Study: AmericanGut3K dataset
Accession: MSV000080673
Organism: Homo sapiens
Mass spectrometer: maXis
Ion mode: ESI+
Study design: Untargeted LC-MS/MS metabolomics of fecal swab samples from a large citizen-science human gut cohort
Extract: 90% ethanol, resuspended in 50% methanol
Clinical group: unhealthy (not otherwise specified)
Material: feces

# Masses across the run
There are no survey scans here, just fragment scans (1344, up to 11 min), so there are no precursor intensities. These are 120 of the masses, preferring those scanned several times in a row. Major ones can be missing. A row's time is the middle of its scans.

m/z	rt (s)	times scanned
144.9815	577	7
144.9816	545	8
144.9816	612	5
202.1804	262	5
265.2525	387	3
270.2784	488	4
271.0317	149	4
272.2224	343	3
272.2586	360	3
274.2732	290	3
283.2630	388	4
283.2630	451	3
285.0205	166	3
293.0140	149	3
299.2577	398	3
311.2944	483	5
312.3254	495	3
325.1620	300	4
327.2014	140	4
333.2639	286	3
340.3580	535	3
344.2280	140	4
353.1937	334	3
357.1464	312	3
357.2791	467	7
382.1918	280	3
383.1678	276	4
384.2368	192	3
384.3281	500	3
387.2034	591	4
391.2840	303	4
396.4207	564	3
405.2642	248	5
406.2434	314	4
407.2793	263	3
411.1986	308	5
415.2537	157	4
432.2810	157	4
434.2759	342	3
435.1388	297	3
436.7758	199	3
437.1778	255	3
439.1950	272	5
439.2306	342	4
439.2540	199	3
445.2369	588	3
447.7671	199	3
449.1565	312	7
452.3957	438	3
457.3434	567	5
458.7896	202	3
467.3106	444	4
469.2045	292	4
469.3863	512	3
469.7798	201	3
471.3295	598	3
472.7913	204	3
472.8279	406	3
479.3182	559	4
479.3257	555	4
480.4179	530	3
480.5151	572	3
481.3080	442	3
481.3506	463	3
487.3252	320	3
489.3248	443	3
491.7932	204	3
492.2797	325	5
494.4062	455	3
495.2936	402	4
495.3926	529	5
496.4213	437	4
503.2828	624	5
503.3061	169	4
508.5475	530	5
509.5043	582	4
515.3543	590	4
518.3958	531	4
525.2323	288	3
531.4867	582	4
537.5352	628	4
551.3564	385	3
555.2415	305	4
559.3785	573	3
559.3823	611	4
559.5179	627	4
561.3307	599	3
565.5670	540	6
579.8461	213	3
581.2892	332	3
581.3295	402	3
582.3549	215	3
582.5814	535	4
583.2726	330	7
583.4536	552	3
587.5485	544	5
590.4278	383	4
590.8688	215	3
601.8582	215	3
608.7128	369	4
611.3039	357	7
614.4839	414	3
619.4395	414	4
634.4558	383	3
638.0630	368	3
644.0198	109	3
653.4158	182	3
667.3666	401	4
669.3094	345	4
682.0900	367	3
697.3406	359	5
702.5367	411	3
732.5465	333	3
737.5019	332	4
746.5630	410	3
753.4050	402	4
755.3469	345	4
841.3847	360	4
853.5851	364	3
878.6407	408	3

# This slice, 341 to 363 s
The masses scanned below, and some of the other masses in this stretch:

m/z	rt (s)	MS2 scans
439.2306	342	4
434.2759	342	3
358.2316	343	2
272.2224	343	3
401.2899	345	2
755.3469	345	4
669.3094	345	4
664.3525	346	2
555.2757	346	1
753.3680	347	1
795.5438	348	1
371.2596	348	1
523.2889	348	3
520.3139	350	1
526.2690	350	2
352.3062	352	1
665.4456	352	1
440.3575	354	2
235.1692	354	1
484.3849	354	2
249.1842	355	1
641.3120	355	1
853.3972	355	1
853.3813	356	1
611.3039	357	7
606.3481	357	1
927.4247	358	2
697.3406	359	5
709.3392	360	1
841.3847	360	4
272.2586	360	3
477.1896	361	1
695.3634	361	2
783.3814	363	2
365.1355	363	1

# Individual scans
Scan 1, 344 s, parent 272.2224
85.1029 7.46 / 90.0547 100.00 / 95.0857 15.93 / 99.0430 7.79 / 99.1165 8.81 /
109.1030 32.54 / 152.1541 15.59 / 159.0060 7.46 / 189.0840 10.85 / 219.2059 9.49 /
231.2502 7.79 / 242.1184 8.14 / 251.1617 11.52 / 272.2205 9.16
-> The ion is C15H30NO3+. This scan alone may not settle the call.
Peak assignments: 272.2205 = precursor; 99.1165 = C7H15+; 99.0430 = C5H7O2+; 95.0857 = C7H11+; 90.0547 = C3H8NO2+
Structure candidates for C15H29NO3 [M+H]+, most likely first: 2-(dodecanoylamino)propanoic acid, CCCCCCCCCCCC(=O)NC(C)C(=O)O, p=0.23; N-Dodecanoyl-N-methylglycine, CCCCCCCCCCCC(=O)N(C)CC(=O)O, p=0.09; other, p=0.68

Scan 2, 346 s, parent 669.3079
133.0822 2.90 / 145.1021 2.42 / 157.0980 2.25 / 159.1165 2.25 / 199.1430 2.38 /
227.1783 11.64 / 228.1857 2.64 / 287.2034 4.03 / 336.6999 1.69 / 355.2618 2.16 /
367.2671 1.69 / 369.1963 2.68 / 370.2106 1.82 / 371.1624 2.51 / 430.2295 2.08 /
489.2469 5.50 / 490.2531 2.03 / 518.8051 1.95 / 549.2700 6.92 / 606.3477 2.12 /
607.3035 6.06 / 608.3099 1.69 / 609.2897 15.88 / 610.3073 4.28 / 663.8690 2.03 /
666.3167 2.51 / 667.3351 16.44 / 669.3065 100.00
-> Best ion formula, uncertain: C31H50NaO14+. This scan alone may not settle the call.
Peak assignments: 669.3065 = precursor; 549.2700 = C29H41O10+; 489.2469 = C25H38NaO8+; 430.2295 = C23H35NaO6+•; 370.2106 = C21H31NaO4+•; 367.2671 = C18H39O7+; 227.1783 = C17H23+; 159.1165 = C12H15+

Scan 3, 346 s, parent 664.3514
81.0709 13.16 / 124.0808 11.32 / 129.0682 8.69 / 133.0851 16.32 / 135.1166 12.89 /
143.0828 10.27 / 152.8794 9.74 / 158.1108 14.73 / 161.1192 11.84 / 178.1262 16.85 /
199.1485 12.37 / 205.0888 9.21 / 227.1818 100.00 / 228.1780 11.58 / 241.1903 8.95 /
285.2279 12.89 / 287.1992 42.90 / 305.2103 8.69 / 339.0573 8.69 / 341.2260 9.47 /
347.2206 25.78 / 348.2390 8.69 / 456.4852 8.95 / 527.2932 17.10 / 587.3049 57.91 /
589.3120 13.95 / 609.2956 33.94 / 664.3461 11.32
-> Best ion formula, uncertain: C31H54NO14+. This ion alone may not settle the call.
Peak assignments: 664.3461 = precursor; 609.2956 = C27H47NO14+•; 587.3049 = C29H47O12+ (loss of C2H7NO2); 348.2390 = C17H34NO6+; 347.2206 = C21H31O4+; 341.2260 = C26H29+; 305.2103 = C19H29O3+; 287.1992 = C19H27O2+; 199.1485 = C15H19+; 161.1192 = C11H15N+•; 135.1166 = C10H15+; 133.0851 = C6H13O3+

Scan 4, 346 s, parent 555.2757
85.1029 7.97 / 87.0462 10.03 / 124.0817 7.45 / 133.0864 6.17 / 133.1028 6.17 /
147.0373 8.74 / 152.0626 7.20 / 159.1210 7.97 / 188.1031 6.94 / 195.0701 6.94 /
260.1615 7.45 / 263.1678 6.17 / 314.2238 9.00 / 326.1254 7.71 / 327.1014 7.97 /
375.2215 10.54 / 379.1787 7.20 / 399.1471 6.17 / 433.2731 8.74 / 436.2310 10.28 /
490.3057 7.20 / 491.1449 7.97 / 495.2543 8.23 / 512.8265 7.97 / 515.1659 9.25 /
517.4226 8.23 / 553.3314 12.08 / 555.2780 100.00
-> Best ion formula, uncertain: C26H44NaO11+. This scan alone may not settle the call.

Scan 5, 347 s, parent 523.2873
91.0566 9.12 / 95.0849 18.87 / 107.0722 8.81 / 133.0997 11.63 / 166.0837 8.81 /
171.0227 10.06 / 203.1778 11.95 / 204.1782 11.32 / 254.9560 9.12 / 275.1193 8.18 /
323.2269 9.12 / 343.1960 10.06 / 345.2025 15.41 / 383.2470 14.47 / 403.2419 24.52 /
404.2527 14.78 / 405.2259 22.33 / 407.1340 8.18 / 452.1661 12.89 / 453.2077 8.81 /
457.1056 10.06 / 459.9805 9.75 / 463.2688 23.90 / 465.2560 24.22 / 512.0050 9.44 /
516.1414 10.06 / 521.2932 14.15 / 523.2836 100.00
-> Best ion formula, uncertain: C26H44NaO9+.

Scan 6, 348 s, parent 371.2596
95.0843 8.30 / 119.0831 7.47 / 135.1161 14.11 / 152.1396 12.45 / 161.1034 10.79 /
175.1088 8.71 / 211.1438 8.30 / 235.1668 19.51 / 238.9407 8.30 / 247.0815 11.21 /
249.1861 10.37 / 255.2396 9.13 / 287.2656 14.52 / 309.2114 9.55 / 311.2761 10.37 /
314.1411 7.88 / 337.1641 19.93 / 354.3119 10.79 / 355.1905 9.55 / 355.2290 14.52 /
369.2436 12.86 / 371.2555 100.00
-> The ion is C24H35O3+. This scan alone may not settle the call.

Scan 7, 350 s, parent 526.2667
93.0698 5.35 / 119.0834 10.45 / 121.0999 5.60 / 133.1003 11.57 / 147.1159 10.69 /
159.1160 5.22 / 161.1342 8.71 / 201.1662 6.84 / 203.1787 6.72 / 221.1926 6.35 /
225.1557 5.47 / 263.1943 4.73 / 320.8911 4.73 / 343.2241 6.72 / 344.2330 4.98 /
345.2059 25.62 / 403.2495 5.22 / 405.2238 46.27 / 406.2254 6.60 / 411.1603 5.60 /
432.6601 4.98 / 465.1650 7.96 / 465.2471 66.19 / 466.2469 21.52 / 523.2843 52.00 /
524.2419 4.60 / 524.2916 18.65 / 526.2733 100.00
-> Mass differences fit C2H4O2 to 466.2469. By mass alone: 159.1160 C12H15+, 147.1159 C11H15+, 133.1003 C10H13+, 93.0698 C7H9+.

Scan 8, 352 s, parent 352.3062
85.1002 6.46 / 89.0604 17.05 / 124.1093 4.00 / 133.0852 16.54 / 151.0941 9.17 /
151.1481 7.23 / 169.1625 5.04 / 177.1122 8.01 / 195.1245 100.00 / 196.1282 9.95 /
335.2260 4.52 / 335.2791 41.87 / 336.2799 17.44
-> Best ion formula, uncertain: C18H42NO5+. This scan alone may not settle the call.

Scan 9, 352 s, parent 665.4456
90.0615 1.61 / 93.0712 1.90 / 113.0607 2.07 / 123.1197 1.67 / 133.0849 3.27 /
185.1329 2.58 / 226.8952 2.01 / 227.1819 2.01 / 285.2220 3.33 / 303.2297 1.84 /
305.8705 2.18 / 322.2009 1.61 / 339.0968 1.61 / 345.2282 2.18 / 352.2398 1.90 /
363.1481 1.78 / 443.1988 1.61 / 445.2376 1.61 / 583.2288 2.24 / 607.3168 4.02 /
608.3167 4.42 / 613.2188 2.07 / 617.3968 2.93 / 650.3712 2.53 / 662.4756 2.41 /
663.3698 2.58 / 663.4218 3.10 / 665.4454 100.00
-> Best ion formula, uncertain: C32H66NaO12+. This ion alone may not settle the call.

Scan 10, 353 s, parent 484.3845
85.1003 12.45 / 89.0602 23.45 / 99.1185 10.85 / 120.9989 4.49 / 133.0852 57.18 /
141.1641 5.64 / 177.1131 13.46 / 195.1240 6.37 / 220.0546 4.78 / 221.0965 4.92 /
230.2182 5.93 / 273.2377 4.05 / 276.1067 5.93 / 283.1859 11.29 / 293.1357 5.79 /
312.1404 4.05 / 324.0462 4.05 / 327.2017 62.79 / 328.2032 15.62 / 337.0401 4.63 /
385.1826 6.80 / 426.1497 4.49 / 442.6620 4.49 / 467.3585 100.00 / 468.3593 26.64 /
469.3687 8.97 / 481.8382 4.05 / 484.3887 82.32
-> Mass differences fit NH3 to 467.3585. By mass alone: 141.1641 C10H21+, 89.0602 C4H9O2+, 85.1003 C6H13+. Commonly read as 89.0602 (polyethylene glycol unit), though other structures fit.

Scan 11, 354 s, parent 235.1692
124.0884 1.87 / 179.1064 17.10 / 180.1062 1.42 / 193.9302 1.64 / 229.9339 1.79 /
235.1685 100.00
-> Ion C15H23O2+, likely [M+H]+ of C15H22O2; structure open.
Peak assignments: 235.1685 = precursor; 179.1064 = C11H15O2+ (loss of C4H8)

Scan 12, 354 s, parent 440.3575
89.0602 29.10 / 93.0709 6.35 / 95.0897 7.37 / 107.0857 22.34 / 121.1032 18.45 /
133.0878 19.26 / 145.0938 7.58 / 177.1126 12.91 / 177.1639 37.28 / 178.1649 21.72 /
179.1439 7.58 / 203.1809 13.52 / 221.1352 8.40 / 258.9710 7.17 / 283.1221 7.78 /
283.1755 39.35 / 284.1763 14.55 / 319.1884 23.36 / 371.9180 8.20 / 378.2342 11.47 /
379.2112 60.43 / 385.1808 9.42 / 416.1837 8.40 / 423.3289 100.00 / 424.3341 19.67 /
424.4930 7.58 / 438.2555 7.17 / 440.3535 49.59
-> Best ion formula, uncertain: C22H50NO7+. This scan alone may not settle the call.
Peak assignments: 440.3535 = precursor; 423.3289 = C22H47O7+ (loss of NH3); 283.1755 = C12H27O7+; 177.1639 = C13H21+; 177.1126 = C8H17O4+; 107.0857 = C8H11+; 89.0602 = C4H9O2+
Structure candidates for C22H46O7 [M+NH4]+, most likely first: CCCCCCCCCCOCCOCCOCCOCCOCCOCCO, p=0.24; CCCCCCC(CCC)OCCOCCOCCOCCOCCOCCO, p=0.04; other, p=0.72

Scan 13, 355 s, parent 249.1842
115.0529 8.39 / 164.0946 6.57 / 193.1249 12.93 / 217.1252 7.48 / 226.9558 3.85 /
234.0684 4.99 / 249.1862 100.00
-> The ion is C16H25O2+. This scan alone may not settle the call.

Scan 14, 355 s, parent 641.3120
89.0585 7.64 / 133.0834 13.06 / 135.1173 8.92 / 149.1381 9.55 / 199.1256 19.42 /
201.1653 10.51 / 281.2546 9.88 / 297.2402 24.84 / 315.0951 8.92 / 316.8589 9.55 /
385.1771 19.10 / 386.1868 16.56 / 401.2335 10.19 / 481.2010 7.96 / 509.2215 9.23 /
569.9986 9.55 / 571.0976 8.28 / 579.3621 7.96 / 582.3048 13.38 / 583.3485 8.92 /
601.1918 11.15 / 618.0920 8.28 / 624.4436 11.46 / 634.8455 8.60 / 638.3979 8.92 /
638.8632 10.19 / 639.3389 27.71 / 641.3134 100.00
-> By mass alone: 135.1173 C10H15+, 89.0585 C4H9O2+. Commonly read as 89.0585 (polyethylene glycol unit), though other structures fit.

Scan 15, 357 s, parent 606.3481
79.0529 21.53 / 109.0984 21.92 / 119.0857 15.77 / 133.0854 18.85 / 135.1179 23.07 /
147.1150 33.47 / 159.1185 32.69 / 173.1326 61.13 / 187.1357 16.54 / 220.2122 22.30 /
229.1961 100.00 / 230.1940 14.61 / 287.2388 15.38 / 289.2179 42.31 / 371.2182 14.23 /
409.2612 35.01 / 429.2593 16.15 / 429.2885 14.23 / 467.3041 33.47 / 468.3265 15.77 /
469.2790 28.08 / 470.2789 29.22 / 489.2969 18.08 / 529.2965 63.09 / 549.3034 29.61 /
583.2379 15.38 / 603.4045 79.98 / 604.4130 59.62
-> Best ion formula, uncertain: C29H52NO12+. This scan alone may not settle the call.

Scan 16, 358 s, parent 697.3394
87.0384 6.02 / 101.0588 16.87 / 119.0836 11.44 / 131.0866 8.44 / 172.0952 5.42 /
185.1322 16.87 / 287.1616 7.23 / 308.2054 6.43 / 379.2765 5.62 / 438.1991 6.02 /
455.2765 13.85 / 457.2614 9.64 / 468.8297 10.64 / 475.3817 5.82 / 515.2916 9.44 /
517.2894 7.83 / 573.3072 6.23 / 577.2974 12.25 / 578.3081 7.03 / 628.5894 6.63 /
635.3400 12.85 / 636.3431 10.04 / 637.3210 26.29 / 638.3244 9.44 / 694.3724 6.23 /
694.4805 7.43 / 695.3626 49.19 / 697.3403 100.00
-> Best ion formula, uncertain: C33H54NaO14+. This scan alone may not settle the call.
Peak assignments: 697.3403 = precursor; 636.3431 = C32H53NaO11+•; 635.3400 = C32H52NaO11+ (loss of CH2O3); 457.2614 = C20H41O11+; 455.2765 = C26H40NaO5+; 287.1616 = C16H24NaO3+; 185.1322 = C14H17+; 101.0588 = C5H9O2+

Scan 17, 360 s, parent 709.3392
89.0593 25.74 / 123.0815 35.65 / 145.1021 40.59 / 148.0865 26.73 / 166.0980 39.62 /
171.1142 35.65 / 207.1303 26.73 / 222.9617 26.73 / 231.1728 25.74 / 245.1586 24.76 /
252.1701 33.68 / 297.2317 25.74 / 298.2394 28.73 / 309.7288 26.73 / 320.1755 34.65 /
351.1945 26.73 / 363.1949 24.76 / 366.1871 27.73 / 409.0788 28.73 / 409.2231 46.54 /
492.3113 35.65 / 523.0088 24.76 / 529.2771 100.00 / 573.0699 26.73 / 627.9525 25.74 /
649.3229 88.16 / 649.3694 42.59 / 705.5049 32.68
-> Best ion formula, uncertain: C34H54NaO14+. This scan alone may not settle the call.
Peak assignments: 649.3229 = C34H49O12+; 529.2771 = C28H42NaO8+; 409.2231 = C22H33O7+; 363.1949 = C24H27O3+; 166.0980 = C10H14O2+•; 89.0593 = C4H9O2+

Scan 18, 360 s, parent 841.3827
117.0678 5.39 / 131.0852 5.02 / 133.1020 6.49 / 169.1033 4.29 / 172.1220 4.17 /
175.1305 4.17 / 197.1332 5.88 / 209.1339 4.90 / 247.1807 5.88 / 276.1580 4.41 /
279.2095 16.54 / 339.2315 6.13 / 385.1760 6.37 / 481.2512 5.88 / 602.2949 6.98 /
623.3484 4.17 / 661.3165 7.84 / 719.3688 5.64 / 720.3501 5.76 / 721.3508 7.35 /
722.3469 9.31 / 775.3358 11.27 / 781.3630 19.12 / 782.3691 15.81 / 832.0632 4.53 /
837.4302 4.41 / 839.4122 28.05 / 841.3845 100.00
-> Best ion formula, uncertain: C41H54N8NaO10+. This scan alone may not settle the call.
Peak assignments: 841.3845 = precursor; 781.3630 = C39H50N8NaO8+ (loss of C2H4O2); 339.2315 = C23H31O2+; 247.1807 = C15H23N2O+; 197.1332 = C15H17+; 131.0852 = C10H11+

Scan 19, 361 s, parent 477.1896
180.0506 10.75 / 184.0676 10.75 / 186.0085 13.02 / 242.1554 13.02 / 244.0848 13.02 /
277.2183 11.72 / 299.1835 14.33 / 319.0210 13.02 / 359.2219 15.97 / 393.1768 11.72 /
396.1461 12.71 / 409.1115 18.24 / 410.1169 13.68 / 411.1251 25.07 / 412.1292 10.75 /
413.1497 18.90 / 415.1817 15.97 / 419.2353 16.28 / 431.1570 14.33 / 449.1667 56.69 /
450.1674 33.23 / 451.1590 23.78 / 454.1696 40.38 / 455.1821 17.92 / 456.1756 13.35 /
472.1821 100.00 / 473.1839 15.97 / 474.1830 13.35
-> No confident match or formula.

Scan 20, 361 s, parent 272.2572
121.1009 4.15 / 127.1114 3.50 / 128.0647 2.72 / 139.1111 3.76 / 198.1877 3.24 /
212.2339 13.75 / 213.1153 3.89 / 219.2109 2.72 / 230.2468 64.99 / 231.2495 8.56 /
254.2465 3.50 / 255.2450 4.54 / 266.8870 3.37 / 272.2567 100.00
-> The ion is C16H34NO2+. This scan alone may not settle the call.
Peak assignments: 272.2567 = precursor; 254.2465 = C16H32NO+ (loss of H2O); 230.2468 = C14H32NO+ (loss of C2H2O); 219.2109 = C16H27+ (loss of 2 H2O + NH3); 139.1111 = C9H15O+; 127.1114 = C8H15O+; 121.1009 = C9H13+
Structure candidates for C16H30O2 [M+NH4]+, most likely first: Dodecyl methacrylate, C=C(C)C(=O)OCCCCCCCCCCCC, p=0.16; other, p=0.84

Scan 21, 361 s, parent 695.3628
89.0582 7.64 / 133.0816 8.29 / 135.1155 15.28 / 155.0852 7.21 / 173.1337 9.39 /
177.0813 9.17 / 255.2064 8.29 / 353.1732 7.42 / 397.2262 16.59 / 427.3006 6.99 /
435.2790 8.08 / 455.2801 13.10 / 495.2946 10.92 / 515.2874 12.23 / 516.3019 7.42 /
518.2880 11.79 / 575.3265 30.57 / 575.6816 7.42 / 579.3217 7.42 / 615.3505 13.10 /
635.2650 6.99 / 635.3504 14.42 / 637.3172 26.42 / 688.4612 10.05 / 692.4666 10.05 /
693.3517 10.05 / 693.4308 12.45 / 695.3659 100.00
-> Best ion formula, uncertain: C36H55O13+. This scan alone may not settle the call.

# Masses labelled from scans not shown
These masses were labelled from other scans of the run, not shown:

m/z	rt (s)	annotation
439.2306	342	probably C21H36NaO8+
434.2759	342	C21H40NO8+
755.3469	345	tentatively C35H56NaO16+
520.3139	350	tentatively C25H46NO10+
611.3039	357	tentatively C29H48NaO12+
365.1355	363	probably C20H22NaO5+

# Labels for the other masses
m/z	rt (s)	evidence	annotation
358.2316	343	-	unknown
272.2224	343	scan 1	probably C15H30NO3+
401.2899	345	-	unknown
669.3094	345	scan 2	tentatively C31H50NaO14+
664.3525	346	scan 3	tentatively C31H54NO14+
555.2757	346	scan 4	tentatively C26H44NaO11+
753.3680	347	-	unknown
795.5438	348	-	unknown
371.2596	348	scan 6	probably C24H35O3+
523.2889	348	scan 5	tentatively C26H44NaO9+
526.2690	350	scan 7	unknown
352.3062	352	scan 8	tentatively C18H42NO5+
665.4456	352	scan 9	tentatively C32H66NaO12+
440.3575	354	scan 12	tentatively C22H50NO7+
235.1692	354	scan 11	probably C15H22O2 [M+H]+
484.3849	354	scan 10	unknown
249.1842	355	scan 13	probably C16H25O2+
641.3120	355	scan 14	unknown
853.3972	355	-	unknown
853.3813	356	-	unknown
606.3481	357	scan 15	tentatively C29H52NO12+
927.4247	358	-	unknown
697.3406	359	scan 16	tentatively C33H54NaO14+
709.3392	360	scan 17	tentatively C34H54NaO14+
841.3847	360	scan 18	tentatively C41H54N8NaO10+
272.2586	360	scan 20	probably C16H34NO2+
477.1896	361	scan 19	unknown
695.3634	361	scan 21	tentatively C36H55O13+
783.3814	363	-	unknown